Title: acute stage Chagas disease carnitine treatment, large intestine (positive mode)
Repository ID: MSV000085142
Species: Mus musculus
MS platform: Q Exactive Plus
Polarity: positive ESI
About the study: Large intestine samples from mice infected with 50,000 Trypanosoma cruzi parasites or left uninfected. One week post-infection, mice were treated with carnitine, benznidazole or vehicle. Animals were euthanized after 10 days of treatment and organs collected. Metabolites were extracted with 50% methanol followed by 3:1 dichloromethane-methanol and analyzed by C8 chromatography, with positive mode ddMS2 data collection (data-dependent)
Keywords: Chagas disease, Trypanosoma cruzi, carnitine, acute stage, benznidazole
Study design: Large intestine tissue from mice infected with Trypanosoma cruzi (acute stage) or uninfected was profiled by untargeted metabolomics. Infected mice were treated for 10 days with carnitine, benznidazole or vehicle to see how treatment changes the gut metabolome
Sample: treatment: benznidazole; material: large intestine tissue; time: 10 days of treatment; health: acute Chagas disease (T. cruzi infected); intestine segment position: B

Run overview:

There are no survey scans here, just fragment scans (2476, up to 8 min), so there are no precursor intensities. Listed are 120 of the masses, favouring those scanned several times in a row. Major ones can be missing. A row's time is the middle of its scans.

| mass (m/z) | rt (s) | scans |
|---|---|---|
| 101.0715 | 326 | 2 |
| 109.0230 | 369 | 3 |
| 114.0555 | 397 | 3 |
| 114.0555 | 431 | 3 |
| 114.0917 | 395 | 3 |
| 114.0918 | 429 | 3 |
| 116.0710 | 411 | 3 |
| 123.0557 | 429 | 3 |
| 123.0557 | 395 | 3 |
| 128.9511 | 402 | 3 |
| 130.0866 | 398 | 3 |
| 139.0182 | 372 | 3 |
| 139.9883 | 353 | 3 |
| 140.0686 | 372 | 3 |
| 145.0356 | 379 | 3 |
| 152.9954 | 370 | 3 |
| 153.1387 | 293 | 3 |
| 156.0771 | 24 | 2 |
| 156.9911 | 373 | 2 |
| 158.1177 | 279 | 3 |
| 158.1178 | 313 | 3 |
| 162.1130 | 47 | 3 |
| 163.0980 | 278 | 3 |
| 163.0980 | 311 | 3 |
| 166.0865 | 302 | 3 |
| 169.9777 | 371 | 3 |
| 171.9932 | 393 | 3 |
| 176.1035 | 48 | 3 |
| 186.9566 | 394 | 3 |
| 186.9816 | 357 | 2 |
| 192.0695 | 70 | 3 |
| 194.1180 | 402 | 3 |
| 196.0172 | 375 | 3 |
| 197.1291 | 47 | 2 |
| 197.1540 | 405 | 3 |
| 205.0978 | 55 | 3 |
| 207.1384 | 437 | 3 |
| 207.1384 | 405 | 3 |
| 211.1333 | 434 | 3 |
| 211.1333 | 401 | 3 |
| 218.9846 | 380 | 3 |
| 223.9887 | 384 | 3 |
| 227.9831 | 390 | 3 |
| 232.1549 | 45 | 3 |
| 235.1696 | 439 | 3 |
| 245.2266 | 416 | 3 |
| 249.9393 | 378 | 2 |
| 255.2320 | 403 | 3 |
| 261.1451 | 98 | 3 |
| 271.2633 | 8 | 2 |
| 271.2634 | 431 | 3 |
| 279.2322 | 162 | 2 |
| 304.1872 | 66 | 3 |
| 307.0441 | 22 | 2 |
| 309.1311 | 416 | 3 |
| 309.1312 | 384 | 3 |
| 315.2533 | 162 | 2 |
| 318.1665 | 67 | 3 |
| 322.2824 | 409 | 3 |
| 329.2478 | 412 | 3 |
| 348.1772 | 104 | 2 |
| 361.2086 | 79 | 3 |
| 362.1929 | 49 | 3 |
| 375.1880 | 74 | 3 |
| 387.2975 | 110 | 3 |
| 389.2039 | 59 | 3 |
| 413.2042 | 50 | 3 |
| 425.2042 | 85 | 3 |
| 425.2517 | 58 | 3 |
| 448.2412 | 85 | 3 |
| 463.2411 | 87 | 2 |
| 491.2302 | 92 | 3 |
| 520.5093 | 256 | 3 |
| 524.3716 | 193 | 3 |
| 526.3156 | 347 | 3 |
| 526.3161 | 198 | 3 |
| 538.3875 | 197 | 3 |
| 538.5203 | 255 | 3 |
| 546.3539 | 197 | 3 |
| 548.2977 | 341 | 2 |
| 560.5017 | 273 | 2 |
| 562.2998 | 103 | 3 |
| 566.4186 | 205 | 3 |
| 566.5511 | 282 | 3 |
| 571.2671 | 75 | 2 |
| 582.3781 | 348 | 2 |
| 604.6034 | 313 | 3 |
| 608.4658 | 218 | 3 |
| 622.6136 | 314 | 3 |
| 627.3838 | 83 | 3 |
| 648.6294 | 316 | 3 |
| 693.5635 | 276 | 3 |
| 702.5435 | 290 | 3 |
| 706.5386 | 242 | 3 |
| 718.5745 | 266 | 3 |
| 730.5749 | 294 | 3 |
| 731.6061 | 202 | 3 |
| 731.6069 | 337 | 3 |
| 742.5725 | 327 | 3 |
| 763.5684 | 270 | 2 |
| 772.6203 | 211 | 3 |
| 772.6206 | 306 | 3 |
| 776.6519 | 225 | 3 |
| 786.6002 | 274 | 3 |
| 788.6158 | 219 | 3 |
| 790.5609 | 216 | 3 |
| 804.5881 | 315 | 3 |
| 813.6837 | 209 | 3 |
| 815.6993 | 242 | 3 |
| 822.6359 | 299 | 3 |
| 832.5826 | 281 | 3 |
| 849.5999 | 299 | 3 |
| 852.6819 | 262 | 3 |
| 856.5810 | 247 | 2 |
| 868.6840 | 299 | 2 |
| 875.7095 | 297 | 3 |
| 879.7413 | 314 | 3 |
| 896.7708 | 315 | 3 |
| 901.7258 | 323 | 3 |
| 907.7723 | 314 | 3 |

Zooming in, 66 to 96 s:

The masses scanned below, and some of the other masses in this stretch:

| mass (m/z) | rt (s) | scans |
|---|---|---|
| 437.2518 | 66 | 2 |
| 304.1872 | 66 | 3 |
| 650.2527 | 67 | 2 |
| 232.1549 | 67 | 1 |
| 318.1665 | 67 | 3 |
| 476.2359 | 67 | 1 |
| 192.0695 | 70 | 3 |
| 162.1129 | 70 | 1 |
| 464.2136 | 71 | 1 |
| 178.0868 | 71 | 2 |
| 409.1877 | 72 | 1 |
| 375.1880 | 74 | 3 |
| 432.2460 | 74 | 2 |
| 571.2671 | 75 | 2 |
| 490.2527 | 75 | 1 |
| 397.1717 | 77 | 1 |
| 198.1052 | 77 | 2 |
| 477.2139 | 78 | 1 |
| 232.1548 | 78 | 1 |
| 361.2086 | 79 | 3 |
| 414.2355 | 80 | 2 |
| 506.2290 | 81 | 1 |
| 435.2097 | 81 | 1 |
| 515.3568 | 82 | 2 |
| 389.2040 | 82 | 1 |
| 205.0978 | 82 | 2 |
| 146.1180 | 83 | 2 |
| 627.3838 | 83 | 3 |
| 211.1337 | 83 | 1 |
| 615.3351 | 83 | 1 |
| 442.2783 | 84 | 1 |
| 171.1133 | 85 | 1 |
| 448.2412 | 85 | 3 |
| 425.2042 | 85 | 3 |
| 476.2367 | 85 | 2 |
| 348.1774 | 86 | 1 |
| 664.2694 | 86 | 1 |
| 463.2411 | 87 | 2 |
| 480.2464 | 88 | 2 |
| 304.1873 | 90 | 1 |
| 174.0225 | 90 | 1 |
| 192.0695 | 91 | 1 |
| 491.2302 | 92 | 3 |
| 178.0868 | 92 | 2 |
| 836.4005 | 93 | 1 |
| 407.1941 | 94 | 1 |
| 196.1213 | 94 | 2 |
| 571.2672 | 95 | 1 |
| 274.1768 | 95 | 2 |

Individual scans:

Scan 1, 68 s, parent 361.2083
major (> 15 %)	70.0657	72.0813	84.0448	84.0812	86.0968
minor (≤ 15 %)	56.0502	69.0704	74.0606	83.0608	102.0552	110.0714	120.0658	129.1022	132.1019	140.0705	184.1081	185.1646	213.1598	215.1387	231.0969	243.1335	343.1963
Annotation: Ion formula probably C15H29N4O6+. (p = 0.69).
Annotated peaks:
56.0502: C3H6N+
69.0704: C5H9+
70.0657: C4H8N+
72.0813: C4H10N+
74.0606: C3H8NO+
83.0608: C4H7N2+
84.0448: C4H6NO+
84.0812: C5H10N+
86.0968: C5H12N+
102.0552: C4H8NO2+
110.0714: C5H8N3+
120.0658: C4H10NO3+
129.1022: C6H13N2O+
132.1019: C6H14NO2+
140.0705: C7H10NO2+
184.1081: C8H14N3O2+
185.1646: C10H21N2O+
213.1598: C11H21N2O2+
215.1387: C10H19N2O3+
243.1335: C11H19N2O4+

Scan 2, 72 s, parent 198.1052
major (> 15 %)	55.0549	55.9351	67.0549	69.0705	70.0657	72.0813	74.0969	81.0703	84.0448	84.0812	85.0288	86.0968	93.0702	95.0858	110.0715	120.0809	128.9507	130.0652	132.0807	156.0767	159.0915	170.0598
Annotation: Fragments with one fitting formula: 120.0809 C8H10N+, 110.0715 C5H8N3+, 95.0858 C7H11+, 93.0702 C7H9+, 86.0968 C5H12N+, 84.0812 C5H10N+, 81.0703 C6H9+, 72.0813 C4H10N+, 70.0657 C4H8N+, 69.0705 C5H9+, 67.0549 C5H7+, 55.0549 C4H7+. Often a marker: 120.0809 (phenylalanine immonium), 110.0715 (histidine immonium), 86.0968 (leucine or isoleucine immonium); isomers are possible.

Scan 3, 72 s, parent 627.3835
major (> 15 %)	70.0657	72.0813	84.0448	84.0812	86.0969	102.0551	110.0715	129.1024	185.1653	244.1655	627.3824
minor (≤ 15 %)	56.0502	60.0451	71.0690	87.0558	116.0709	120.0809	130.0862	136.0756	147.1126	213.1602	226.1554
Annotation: Ion formula probably C28H51N8O8+. (p = 0.80).
Annotated peaks:
56.0502: C3H6N+
70.0657: C4H8N+
72.0813: C4H10N+
84.0448: C4H6NO+
84.0812: C5H10N+
86.0969: C5H12N+
87.0558: C3H7N2O+
102.0551: C4H8NO2+
110.0715: C5H8N3+
120.0809: C8H10N+
129.1024: C6H13N2O+
130.0862: C6H12NO2+
136.0756: C8H10NO+
147.1126: C6H15N2O2+
185.1653: C10H21N2O+
226.1554: C11H20N3O2+
244.1655: C11H22N3O3+
627.3824: C28H51N8O8+ (precursor)

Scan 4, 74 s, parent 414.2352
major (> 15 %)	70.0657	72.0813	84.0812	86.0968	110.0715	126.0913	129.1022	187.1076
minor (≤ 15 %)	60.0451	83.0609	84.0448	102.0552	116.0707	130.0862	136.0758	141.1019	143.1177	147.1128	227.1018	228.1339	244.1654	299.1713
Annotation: Likely formula C18H31N5O6 ([M+H]+, ion C18H32N5O6+). (p = 0.91).
Annotated peaks:
60.0451: C2H6NO+
70.0657: C4H8N+
72.0813: C4H10N+
83.0609: C4H7N2+
84.0448: C4H6NO+
84.0812: C5H10N+
86.0968: C5H12N+
102.0552: C4H8NO2+
110.0715: C5H8N3+
116.0707: C5H10NO2+
126.0913: C7H12NO+
129.1022: C6H13N2O+
130.0862: C6H12NO2+
141.1019: C7H13N2O+
143.1177: C7H15N2O+
147.1128: C6H15N2O2+
187.1076: C8H15N2O3+
228.1339: C10H18N3O3+
244.1654: C11H22N3O3+
299.1713: C13H23N4O4+

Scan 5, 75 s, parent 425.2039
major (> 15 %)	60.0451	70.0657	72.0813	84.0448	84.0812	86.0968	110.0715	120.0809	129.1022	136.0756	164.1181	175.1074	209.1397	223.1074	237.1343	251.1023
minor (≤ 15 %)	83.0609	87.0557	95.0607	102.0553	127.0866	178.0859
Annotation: Likely formula C19H28N4O7 ([M+H]+, ion C19H29N4O7+). (p = 0.88). Likely class: Polypeptides. A better scan would help confirm this.
Annotated peaks:
60.0451: C2H6NO+
70.0657: C4H8N+
72.0813: C4H10N+
83.0609: C4H7N2+
84.0448: C4H6NO+
84.0812: C5H10N+
86.0968: C5H12N+
87.0557: C3H7N2O+
95.0607: C5H7N2+
102.0553: C4H8NO2+
110.0715: C5H8N3+
120.0809: C8H10N+
127.0866: C6H11N2O+
129.1022: C6H13N2O+
136.0756: C8H10NO+
164.1181: C9H14N3+
175.1074: C7H15N2O3+
178.0859: C10H12NO2+
223.1074: C11H15N2O3+
251.1023: C12H15N2O4+
Structure candidates for C19H28N4O7 [M+H]+, most likely first:
CC(C)C(NC(=O)C(Cc1ccc(O)cc1)NC(=O)C(N)CO)C(=O)NCC(=O)O (in silico), p=16%
none of these, p=84%

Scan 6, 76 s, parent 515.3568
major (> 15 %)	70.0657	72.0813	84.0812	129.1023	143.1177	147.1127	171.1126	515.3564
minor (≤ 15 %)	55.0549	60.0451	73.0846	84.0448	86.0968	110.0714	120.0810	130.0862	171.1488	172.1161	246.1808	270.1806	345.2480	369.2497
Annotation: Likely formula C24H46N6O6 ([M+H]+, ion C24H47N6O6+). (p = 1.00). Likely class: Polypeptides.
Annotated peaks:
55.0549: C4H7+
70.0657: C4H8N+
72.0813: C4H10N+
84.0448: C4H6NO+
84.0812: C5H10N+
86.0968: C5H12N+
110.0714: C5H8N3+
129.1023: C6H13N2O+
130.0862: C6H12NO2+
143.1177: C7H15N2O+
147.1127: C6H15N2O2+
171.1126: C8H15N2O2+
171.1488: C9H19N2O+
515.3564: C24H47N6O6+ (precursor)
Structure candidates for C24H46N6O6 [M+H]+, most likely first:
CC(N)C(=O)NC(C(=O)NC(C(=O)NC(C(=O)NC(CCCCN)C(=O)O)C(C)C)C(C)C)C(C)C (in silico), p=18%
none of these, p=82%

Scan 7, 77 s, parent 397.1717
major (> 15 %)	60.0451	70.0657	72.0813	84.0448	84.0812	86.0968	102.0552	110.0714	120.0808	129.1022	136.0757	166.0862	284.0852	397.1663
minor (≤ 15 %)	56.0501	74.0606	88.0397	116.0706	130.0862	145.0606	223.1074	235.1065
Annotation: Likely formula C17H24N4O7 ([M+H]+, ion C17H25N4O7+). (p = 0.98). Likely class: Polypeptides.
Annotated peaks:
56.0501: C3H6N+
60.0451: C2H6NO+
70.0657: C4H8N+
72.0813: C4H10N+
74.0606: C3H8NO+
84.0448: C4H6NO+
84.0812: C5H10N+
86.0968: C5H12N+
88.0397: C3H6NO2+
102.0552: C4H8NO2+
110.0714: C5H8N3+
116.0706: C5H10NO2+
120.0808: C8H10N+
129.1022: C6H13N2O+
130.0862: C6H12NO2+
136.0757: C8H10NO+
145.0606: C5H9N2O3+
166.0862: C9H12NO2+
223.1074: C11H15N2O3+
Structure candidates for C17H24N4O7 [M+H]+, most likely first:
NC(CO)C(=O)NC(CO)C(=O)NCC(=O)NC(Cc1ccccc1)C(=O)O (in silico), p=17%
NCC(=O)NC(CO)C(=O)NC(CO)C(=O)NC(Cc1ccccc1)C(=O)O, p=8%
none of these, p=75%

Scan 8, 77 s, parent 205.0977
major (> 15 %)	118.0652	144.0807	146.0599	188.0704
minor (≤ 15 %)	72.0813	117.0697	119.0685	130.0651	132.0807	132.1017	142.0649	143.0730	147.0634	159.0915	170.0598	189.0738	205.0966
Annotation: Neutral formula C11H12N2O2 ([M+H]+); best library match Tryptophan, SMILES C(N)(Cc1c[nH]c2ccccc12)C(=O)O. Belongs to Indoles and derivatives.
Annotated peaks:
117.0697: C9H9+ (C2H4N2O2 lost)
118.0652: C8H8N+ (C3H5NO2 lost)
130.0651: C9H8N+ indolylmethyl (quinolinium)
132.0807: C9H10N+ (C2H3NO2 lost)
142.0649: C10H8N+ (CH5NO2 lost)
144.0807: C10H10N+ (CH3NO2 lost)
146.0599: C9H8NO+ (C2H5NO lost)
159.0915: C10H11N2+ tryptophan immonium
170.0598: C11H8NO+ (H2O + NH3 lost)
188.0704: C11H10NO2+ (NH3 lost)
205.0966: C11H13N2O2+ (precursor)

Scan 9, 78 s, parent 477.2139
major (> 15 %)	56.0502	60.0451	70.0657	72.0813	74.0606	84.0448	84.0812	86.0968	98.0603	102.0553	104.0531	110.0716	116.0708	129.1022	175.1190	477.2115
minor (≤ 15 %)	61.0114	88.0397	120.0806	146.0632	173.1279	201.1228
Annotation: Likely formula C18H32N6O7S ([M+H]+, ion C18H33N6O7S+). (p = 0.94). Likely class: Polypeptides.
Annotated peaks:
56.0502: C3H6N+
60.0451: C2H6NO+
61.0114: C2H5S+
70.0657: C4H8N+
72.0813: C4H10N+
74.0606: C3H8NO+
84.0448: C4H6NO+
84.0812: C5H10N+
86.0968: C5H12N+
88.0397: C3H6NO2+
98.0603: C5H8NO+
102.0553: C4H8NO2+
104.0531: C4H10NS+
110.0716: C5H8N3+
116.0708: C5H10NO2+
120.0806: C8H10N+
129.1022: C6H13N2O+
146.0632: C6H12NOS+
175.1190: C6H15N4O2+
477.2115: C18H33N6O7S+ (precursor)
Structure candidates for C18H32N6O7S [M+H]+, most likely first:
CSCCC(NC(C)=O)C(=O)NC(CCC(=O)O)C(=O)NC(CCCNC(=N)N)C(=O)O (in silico), p=11%
none of these, p=89%

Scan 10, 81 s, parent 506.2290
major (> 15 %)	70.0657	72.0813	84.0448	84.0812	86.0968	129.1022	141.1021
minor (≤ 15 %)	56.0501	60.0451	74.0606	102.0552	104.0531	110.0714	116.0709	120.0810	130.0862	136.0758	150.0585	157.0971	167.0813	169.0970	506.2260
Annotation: Ion formula probably C20H36N5O8S+. (p = 0.53).
Annotated peaks:
56.0501: C3H6N+
60.0451: C2H6NO+
70.0657: C4H8N+
72.0813: C4H10N+
74.0606: C3H8NO+
84.0448: C4H6NO+
84.0812: C5H10N+
86.0968: C5H12N+
102.0552: C4H8NO2+
104.0531: C4H10NS+
110.0714: C5H8N3+
116.0709: C5H10NO2+
120.0810: C8H10N+
129.1022: C6H13N2O+
130.0862: C6H12NO2+
136.0758: C8H10NO+
141.1021: C7H13N2O+
150.0585: C5H12NO2S+
157.0971: C7H13N2O2+
167.0813: C8H11N2O2+
169.0970: C8H13N2O2+
506.2260: C20H36N5O8S+ (precursor)
Structure candidates for C20H35N5O8S [M+H]+, most likely first:
CSCCC(NC(=O)C(NC(=O)C(CO)NC(=O)C1CCCN1C(=O)C(C)N)C(C)O)C(=O)O (in silico), p=10%
none of these, p=90%

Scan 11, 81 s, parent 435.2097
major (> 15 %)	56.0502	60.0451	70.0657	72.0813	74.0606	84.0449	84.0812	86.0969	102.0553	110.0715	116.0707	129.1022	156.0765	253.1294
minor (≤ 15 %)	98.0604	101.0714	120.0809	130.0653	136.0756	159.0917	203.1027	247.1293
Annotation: Likely formula C17H30N4O9 ([M+H]+, ion C17H31N4O9+). (p = 0.85). Likely class: Polypeptides.
Annotated peaks:
56.0502: C3H6N+
60.0451: C2H6NO+
70.0657: C4H8N+
72.0813: C4H10N+
74.0606: C3H8NO+
84.0449: C4H6NO+
84.0812: C5H10N+
86.0969: C5H12N+
98.0604: C5H8NO+
101.0714: C4H9N2O+
102.0553: C4H8NO2+
110.0715: C5H8N3+
116.0707: C5H10NO2+
120.0809: C8H10N+
129.1022: C6H13N2O+
130.0653: C9H8N+
136.0756: C8H10NO+
156.0765: C6H10N3O2+
159.0917: C10H11N2+
203.1027: C8H15N2O4+
247.1293: C10H19N2O5+

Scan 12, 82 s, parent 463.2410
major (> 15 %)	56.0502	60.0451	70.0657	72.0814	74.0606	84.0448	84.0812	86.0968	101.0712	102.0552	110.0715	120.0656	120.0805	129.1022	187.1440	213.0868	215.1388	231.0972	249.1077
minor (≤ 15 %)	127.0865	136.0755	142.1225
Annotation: Likely formula C19H34N4O9 ([M+H]+, ion C19H35N4O9+). (p = 0.96). Likely class: Polypeptides.
Annotated peaks:
56.0502: C3H6N+
60.0451: C2H6NO+
70.0657: C4H8N+
72.0814: C4H10N+
74.0606: C3H8NO+
84.0448: C4H6NO+
84.0812: C5H10N+
86.0968: C5H12N+
101.0712: C4H9N2O+
102.0552: C4H8NO2+
110.0715: C5H8N3+
120.0656: C4H10NO3+
120.0805: C8H10N+
127.0865: C6H11N2O+
129.1022: C6H13N2O+
136.0755: C8H10NO+
142.1225: C8H16NO+
187.1440: C9H19N2O2+
213.0868: C9H13N2O4+
215.1388: C10H19N2O3+
231.0972: C9H15N2O5+
249.1077: C9H17N2O6+
Structure candidates for C19H34N4O9 [M+H]+, most likely first:
CC(C)CC(NC(=O)C(N)C(C)O)C(=O)NC(CCC(=O)O)C(=O)NC(C(=O)O)C(C)O (in silico), p=8%
CCC(C)C(NC(=O)C(N)C(C)O)C(=O)NC(CCC(=O)O)C(=O)NC(C(=O)O)C(C)O (in silico), p=6%
none of these, p=86%

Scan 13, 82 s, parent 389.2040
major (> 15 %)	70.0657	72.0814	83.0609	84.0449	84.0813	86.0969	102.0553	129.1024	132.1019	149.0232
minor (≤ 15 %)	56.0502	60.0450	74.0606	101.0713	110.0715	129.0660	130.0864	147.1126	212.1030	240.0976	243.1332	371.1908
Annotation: Likely formula C16H28N4O7 ([M+H]+, ion C16H29N4O7+). (p = 0.95). Likely class: Carboxylic acids and derivatives.
Annotated peaks:
56.0502: C3H6N+
60.0450: C2H6NO+
70.0657: C4H8N+
72.0814: C4H10N+
74.0606: C3H8NO+
83.0609: C4H7N2+
84.0449: C4H6NO+
84.0813: C5H10N+
86.0969: C5H12N+
101.0713: C4H9N2O+
102.0553: C4H8NO2+
110.0715: C5H8N3+
129.0660: C5H9N2O2+
129.1024: C6H13N2O+
130.0864: C6H12NO2+
132.1019: C6H14NO2+
147.1126: C6H15N2O2+
149.0232: C8H5O3+
212.1030: C9H14N3O3+
240.0976: C10H14N3O4+
Structure candidates for C16H28N4O7 [M+H]+, most likely first:
Gln-Glu-Leu, CC(C)CC(NC(=O)C(CCC(=O)O)NC(=O)C(N)CCC(N)=O)C(=O)O, p=34%
Gln-Glu-Ile, CCC(C)C(NC(=O)C(CCC(=O)O)NC(=O)C(N)CCC(N)=O)C(=O)O, p=9%
Glu-Gln-Leu, CC(C)CC(NC(=O)C(CCC(N)=O)NC(=O)C(N)CCC(=O)O)C(=O)O, p=8%
none of these, p=49%

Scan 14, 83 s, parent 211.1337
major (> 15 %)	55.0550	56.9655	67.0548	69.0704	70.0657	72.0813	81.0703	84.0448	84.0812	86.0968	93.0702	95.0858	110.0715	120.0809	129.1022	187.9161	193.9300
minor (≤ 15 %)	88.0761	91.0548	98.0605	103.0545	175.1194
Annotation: Fragments with one fitting formula: 95.0858 C7H11+, 93.0702 C7H9+, 91.0548 C7H7+, 88.0761 C4H10NO+, 86.0968 C5H12N+, 81.0703 C6H9+, 72.0813 C4H10N+, 69.0704 C5H9+, 67.0548 C5H7+, 55.0550 C4H7+. Often a marker: 86.0968 (leucine or isoleucine immonium); isomers are possible.

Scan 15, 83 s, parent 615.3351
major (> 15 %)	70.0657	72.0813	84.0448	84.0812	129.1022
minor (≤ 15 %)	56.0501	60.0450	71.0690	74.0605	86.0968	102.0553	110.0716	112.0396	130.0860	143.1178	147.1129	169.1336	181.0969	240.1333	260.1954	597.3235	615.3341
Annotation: Ranked ion formulas (unconfirmed): C27H47N6O10+, score 0.23. Losses from the precursor: H2O to 597.3235. Fragments with one fitting formula: 147.1129 C6H15N2O2+, 110.0716 C5H8N3+, 102.0553 C4H8NO2+, 86.0968 C5H12N+, 84.0812 C5H10N+, 84.0448 C4H6NO+, 74.0605 C3H8NO+, 72.0813 C4H10N+, 70.0657 C4H8N+, 60.0450 C2H6NO+. Often a marker: 84.0812 (lysine or pipecolate immonium), 84.0448 (glutamate or glutamine fragment), 70.0657 (proline immonium); isomers are possible.

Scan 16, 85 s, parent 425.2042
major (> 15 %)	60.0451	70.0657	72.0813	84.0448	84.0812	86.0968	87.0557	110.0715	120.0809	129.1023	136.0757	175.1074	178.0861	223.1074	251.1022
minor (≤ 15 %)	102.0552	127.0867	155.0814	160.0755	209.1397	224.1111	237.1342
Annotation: Likely formula C19H28N4O7 ([M+H]+, ion C19H29N4O7+). (p = 0.96). Likely class: Polypeptides.
Annotated peaks:
60.0451: C2H6NO+
70.0657: C4H8N+
72.0813: C4H10N+
84.0448: C4H6NO+
84.0812: C5H10N+
86.0968: C5H12N+
87.0557: C3H7N2O+
102.0552: C4H8NO2+
110.0715: C5H8N3+
120.0809: C8H10N+
127.0867: C6H11N2O+
129.1023: C6H13N2O+
136.0757: C8H10NO+
155.0814: C7H11N2O2+
160.0755: C10H10NO+
175.1074: C7H15N2O3+
178.0861: C10H12NO2+
223.1074: C11H15N2O3+
251.1022: C12H15N2O4+
Structure candidates for C19H28N4O7 [M+H]+, most likely first:
CC(C)C(NC(=O)C(Cc1ccc(O)cc1)NC(=O)C(N)CO)C(=O)NCC(=O)O (in silico), p=20%
none of these, p=80%

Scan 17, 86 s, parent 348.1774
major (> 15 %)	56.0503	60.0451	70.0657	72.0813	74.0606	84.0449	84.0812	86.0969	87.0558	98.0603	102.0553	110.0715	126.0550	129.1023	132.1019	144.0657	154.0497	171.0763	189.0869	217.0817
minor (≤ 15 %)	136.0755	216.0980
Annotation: Likely formula C14H25N3O7 ([M+H]+, ion C14H26N3O7+). (p = 0.97).
Annotated peaks:
56.0503: C3H6N+
60.0451: C2H6NO+
70.0657: C4H8N+
72.0813: C4H10N+
74.0606: C3H8NO+
84.0449: C4H6NO+
84.0812: C5H10N+
86.0969: C5H12N+
87.0558: C3H7N2O+
98.0603: C5H8NO+
102.0553: C4H8NO2+
110.0715: C5H8N3+
126.0550: C6H8NO2+
129.1023: C6H13N2O+
132.1019: C6H14NO2+
136.0755: C8H10NO+
144.0657: C6H10NO3+
154.0497: C7H8NO3+
171.0763: C7H11N2O3+
189.0869: C7H13N2O4+
216.0980: C8H14N3O4+
217.0817: C8H13N2O5+

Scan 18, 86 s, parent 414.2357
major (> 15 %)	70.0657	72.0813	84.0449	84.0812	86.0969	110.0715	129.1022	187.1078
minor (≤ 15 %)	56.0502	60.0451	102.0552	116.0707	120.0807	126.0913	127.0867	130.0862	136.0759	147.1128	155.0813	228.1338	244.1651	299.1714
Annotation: Likely formula C18H31N5O6 ([M+H]+, ion C18H32N5O6+). (p = 0.91).
Annotated peaks:
56.0502: C3H6N+
60.0451: C2H6NO+
70.0657: C4H8N+
72.0813: C4H10N+
84.0449: C4H6NO+
84.0812: C5H10N+
86.0969: C5H12N+
102.0552: C4H8NO2+
110.0715: C5H8N3+
116.0707: C5H10NO2+
120.0807: C8H10N+
126.0913: C7H12NO+
127.0867: C6H11N2O+
129.1022: C6H13N2O+
130.0862: C6H12NO2+
136.0759: C8H10NO+
147.1128: C6H15N2O2+
155.0813: C7H11N2O2+
187.1078: C8H15N2O3+
228.1338: C10H18N3O3+
244.1651: C11H22N3O3+
299.1714: C13H23N4O4+

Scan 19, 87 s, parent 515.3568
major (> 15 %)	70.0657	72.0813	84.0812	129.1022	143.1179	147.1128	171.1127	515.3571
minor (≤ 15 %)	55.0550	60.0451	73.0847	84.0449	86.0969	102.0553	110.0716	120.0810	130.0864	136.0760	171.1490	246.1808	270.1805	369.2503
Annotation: Likely formula C24H46N6O6 ([M+H]+, ion C24H47N6O6+). (p = 0.98). Likely class: Polypeptides.
Annotated peaks:
55.0550: C4H7+
60.0451: C2H6NO+
70.0657: C4H8N+
72.0813: C4H10N+
84.0449: C4H6NO+
84.0812: C5H10N+
86.0969: C5H12N+
102.0553: C4H8NO2+
110.0716: C5H8N3+
120.0810: C8H10N+
129.1022: C6H13N2O+
130.0864: C6H12NO2+
143.1179: C7H15N2O+
147.1128: C6H15N2O2+
171.1127: C8H15N2O2+
171.1490: C9H19N2O+
270.1805: C11H22N6O2+•
515.3571: C24H47N6O6+ (precursor)
Structure candidates for C24H46N6O6 [M+H]+, most likely first:
CC(N)C(=O)NC(C(=O)NC(C(=O)NC(C(=O)NC(CCCCN)C(=O)O)C(C)C)C(C)C)C(C)C (in silico), p=18%
none of these, p=82%

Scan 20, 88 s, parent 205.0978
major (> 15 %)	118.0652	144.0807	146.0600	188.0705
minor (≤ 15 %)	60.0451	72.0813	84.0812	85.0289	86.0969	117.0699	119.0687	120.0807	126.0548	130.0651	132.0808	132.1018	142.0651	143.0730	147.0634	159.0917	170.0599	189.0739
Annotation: [M+H]+ of Tryptophan (C11H12N2O2); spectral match. NC(Cc1c[nH]c2ccccc12)C(=O)O. Compound class: Organoheterocyclic compounds > Indoles and derivatives.
Annotated peaks:
117.0699: C9H9+ (C2H4N2O2 lost)
118.0652: C8H8N+ (C3H5NO2 lost)
130.0651: C9H8N+ indolylmethyl (quinolinium)
132.0808: C9H10N+ (C2H3NO2 lost)
142.0651: C10H8N+ (CH5NO2 lost)
144.0807: C10H10N+ (CH3NO2 lost)
146.0600: C9H8NO+ (C2H5NO lost)
159.0917: C10H11N2+ tryptophan immonium
170.0599: C11H8NO+ (H2O + NH3 lost)
188.0705: C11H10NO2+ (NH3 lost)

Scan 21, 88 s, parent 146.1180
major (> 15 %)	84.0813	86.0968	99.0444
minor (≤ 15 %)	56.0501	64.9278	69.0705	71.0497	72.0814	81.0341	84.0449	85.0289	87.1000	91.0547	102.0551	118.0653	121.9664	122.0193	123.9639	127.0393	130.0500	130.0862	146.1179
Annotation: The ion is C7H16NO2+. (p = 0.92).
Annotated peaks:
71.0497: C4H7O+ (C3H9NO lost)
72.0814: C4H10N+ (C3H6O2 lost)
84.0449: C4H6NO+
84.0813: C5H10N+ (C2H6O2 lost)
86.0968: C5H12N+ (C2H4O2 lost)
130.0862: C6H12NO2+ (CH4 lost)
146.1179: C7H16NO2+ (precursor)

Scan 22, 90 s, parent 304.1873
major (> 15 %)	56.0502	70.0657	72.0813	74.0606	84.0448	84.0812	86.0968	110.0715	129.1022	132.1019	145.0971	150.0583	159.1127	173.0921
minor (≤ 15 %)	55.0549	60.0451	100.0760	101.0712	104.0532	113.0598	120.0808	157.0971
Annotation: Likely formula C13H25N3O5 ([M+H]+, ion C13H26N3O5+). (p = 0.97).
Annotated peaks:
55.0549: C4H7+
56.0502: C3H6N+
60.0451: C2H6NO+
70.0657: C4H8N+
72.0813: C4H10N+
74.0606: C3H8NO+
84.0448: C4H6NO+
84.0812: C5H10N+
86.0968: C5H12N+
100.0760: C5H10NO+
101.0712: C4H9N2O+
110.0715: C5H8N3+
113.0598: C6H9O2+
120.0808: C8H10N+
129.1022: C6H13N2O+
132.1019: C6H14NO2+
145.0971: C6H13N2O2+
157.0971: C7H13N2O2+
159.1127: C7H15N2O2+
173.0921: C7H13N2O3+

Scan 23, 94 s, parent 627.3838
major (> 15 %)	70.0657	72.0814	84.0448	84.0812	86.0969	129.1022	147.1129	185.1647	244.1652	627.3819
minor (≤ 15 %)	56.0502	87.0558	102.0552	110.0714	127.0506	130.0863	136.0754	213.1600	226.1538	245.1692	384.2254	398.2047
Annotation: Likely formula C28H50N8O8 ([M+H]+, ion C28H51N8O8+). (p = 0.79).
Annotated peaks:
56.0502: C3H6N+
70.0657: C4H8N+
72.0814: C4H10N+
84.0448: C4H6NO+
84.0812: C5H10N+
86.0969: C5H12N+
87.0558: C3H7N2O+
102.0552: C4H8NO2+
110.0714: C5H8N3+
127.0506: C5H7N2O2+
129.1022: C6H13N2O+
130.0863: C6H12NO2+
136.0754: C8H10NO+
147.1129: C6H15N2O2+
185.1647: C10H21N2O+
213.1600: C11H21N2O2+
384.2254: C17H30N5O5+
398.2047: C17H28N5O6+
627.3819: C28H51N8O8+ (precursor)

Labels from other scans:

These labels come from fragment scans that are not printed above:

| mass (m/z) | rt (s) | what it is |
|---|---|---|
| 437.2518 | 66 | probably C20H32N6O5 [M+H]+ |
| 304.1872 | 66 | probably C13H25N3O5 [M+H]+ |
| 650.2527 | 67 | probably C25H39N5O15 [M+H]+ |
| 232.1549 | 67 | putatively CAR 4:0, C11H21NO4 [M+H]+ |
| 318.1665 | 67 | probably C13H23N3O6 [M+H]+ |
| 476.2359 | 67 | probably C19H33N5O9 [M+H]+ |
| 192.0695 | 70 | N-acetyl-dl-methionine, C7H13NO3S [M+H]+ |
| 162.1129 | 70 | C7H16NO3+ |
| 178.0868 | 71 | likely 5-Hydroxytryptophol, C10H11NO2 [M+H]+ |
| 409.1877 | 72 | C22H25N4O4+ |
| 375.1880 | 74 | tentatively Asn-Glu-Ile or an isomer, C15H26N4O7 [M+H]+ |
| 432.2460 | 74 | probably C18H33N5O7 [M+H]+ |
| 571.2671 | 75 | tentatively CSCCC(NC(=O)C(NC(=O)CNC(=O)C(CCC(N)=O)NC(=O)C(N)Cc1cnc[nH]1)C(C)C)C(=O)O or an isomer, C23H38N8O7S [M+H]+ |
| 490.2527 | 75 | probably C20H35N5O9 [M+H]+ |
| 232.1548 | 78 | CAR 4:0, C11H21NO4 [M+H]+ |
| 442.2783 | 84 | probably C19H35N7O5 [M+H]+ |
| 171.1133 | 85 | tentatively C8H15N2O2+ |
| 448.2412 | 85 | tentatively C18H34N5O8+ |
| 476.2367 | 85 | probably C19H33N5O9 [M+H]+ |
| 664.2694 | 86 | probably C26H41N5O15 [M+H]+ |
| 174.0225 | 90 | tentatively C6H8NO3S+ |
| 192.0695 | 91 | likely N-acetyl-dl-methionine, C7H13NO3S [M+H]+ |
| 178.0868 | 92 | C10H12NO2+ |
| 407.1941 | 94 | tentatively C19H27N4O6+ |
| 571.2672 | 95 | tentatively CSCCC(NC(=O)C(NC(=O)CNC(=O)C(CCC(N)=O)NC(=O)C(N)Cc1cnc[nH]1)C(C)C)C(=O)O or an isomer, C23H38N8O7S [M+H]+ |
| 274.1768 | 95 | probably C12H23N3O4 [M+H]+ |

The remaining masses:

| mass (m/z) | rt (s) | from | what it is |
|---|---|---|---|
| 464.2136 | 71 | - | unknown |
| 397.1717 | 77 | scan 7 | probably C17H24N4O7 [M+H]+ |
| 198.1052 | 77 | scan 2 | unknown |
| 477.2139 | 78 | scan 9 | probably C18H32N6O7S [M+H]+ |
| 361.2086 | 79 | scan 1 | tentatively C15H29N4O6+ |
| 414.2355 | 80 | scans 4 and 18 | probably C18H31N5O6 [M+H]+ |
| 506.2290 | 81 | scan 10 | tentatively C20H36N5O8S+ |
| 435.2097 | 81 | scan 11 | probably C17H30N4O9 [M+H]+ |
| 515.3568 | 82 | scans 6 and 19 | probably C24H46N6O6 [M+H]+ |
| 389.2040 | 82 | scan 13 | probably C16H28N4O7 [M+H]+ |
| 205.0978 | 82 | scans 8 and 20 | putatively Tryptophan, C11H12N2O2 [M+H]+ |
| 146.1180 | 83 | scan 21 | C7H16NO2+ |
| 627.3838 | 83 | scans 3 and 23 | probably C28H50N8O8 [M+H]+ |
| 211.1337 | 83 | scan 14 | unknown |
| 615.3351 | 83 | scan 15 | unknown |
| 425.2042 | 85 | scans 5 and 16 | probably C19H28N4O7 [M+H]+ |
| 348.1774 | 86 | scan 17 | probably C14H25N3O7 [M+H]+ |
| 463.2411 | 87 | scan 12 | probably C19H34N4O9 [M+H]+ |
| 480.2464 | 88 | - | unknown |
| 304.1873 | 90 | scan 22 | probably C13H25N3O5 [M+H]+ |
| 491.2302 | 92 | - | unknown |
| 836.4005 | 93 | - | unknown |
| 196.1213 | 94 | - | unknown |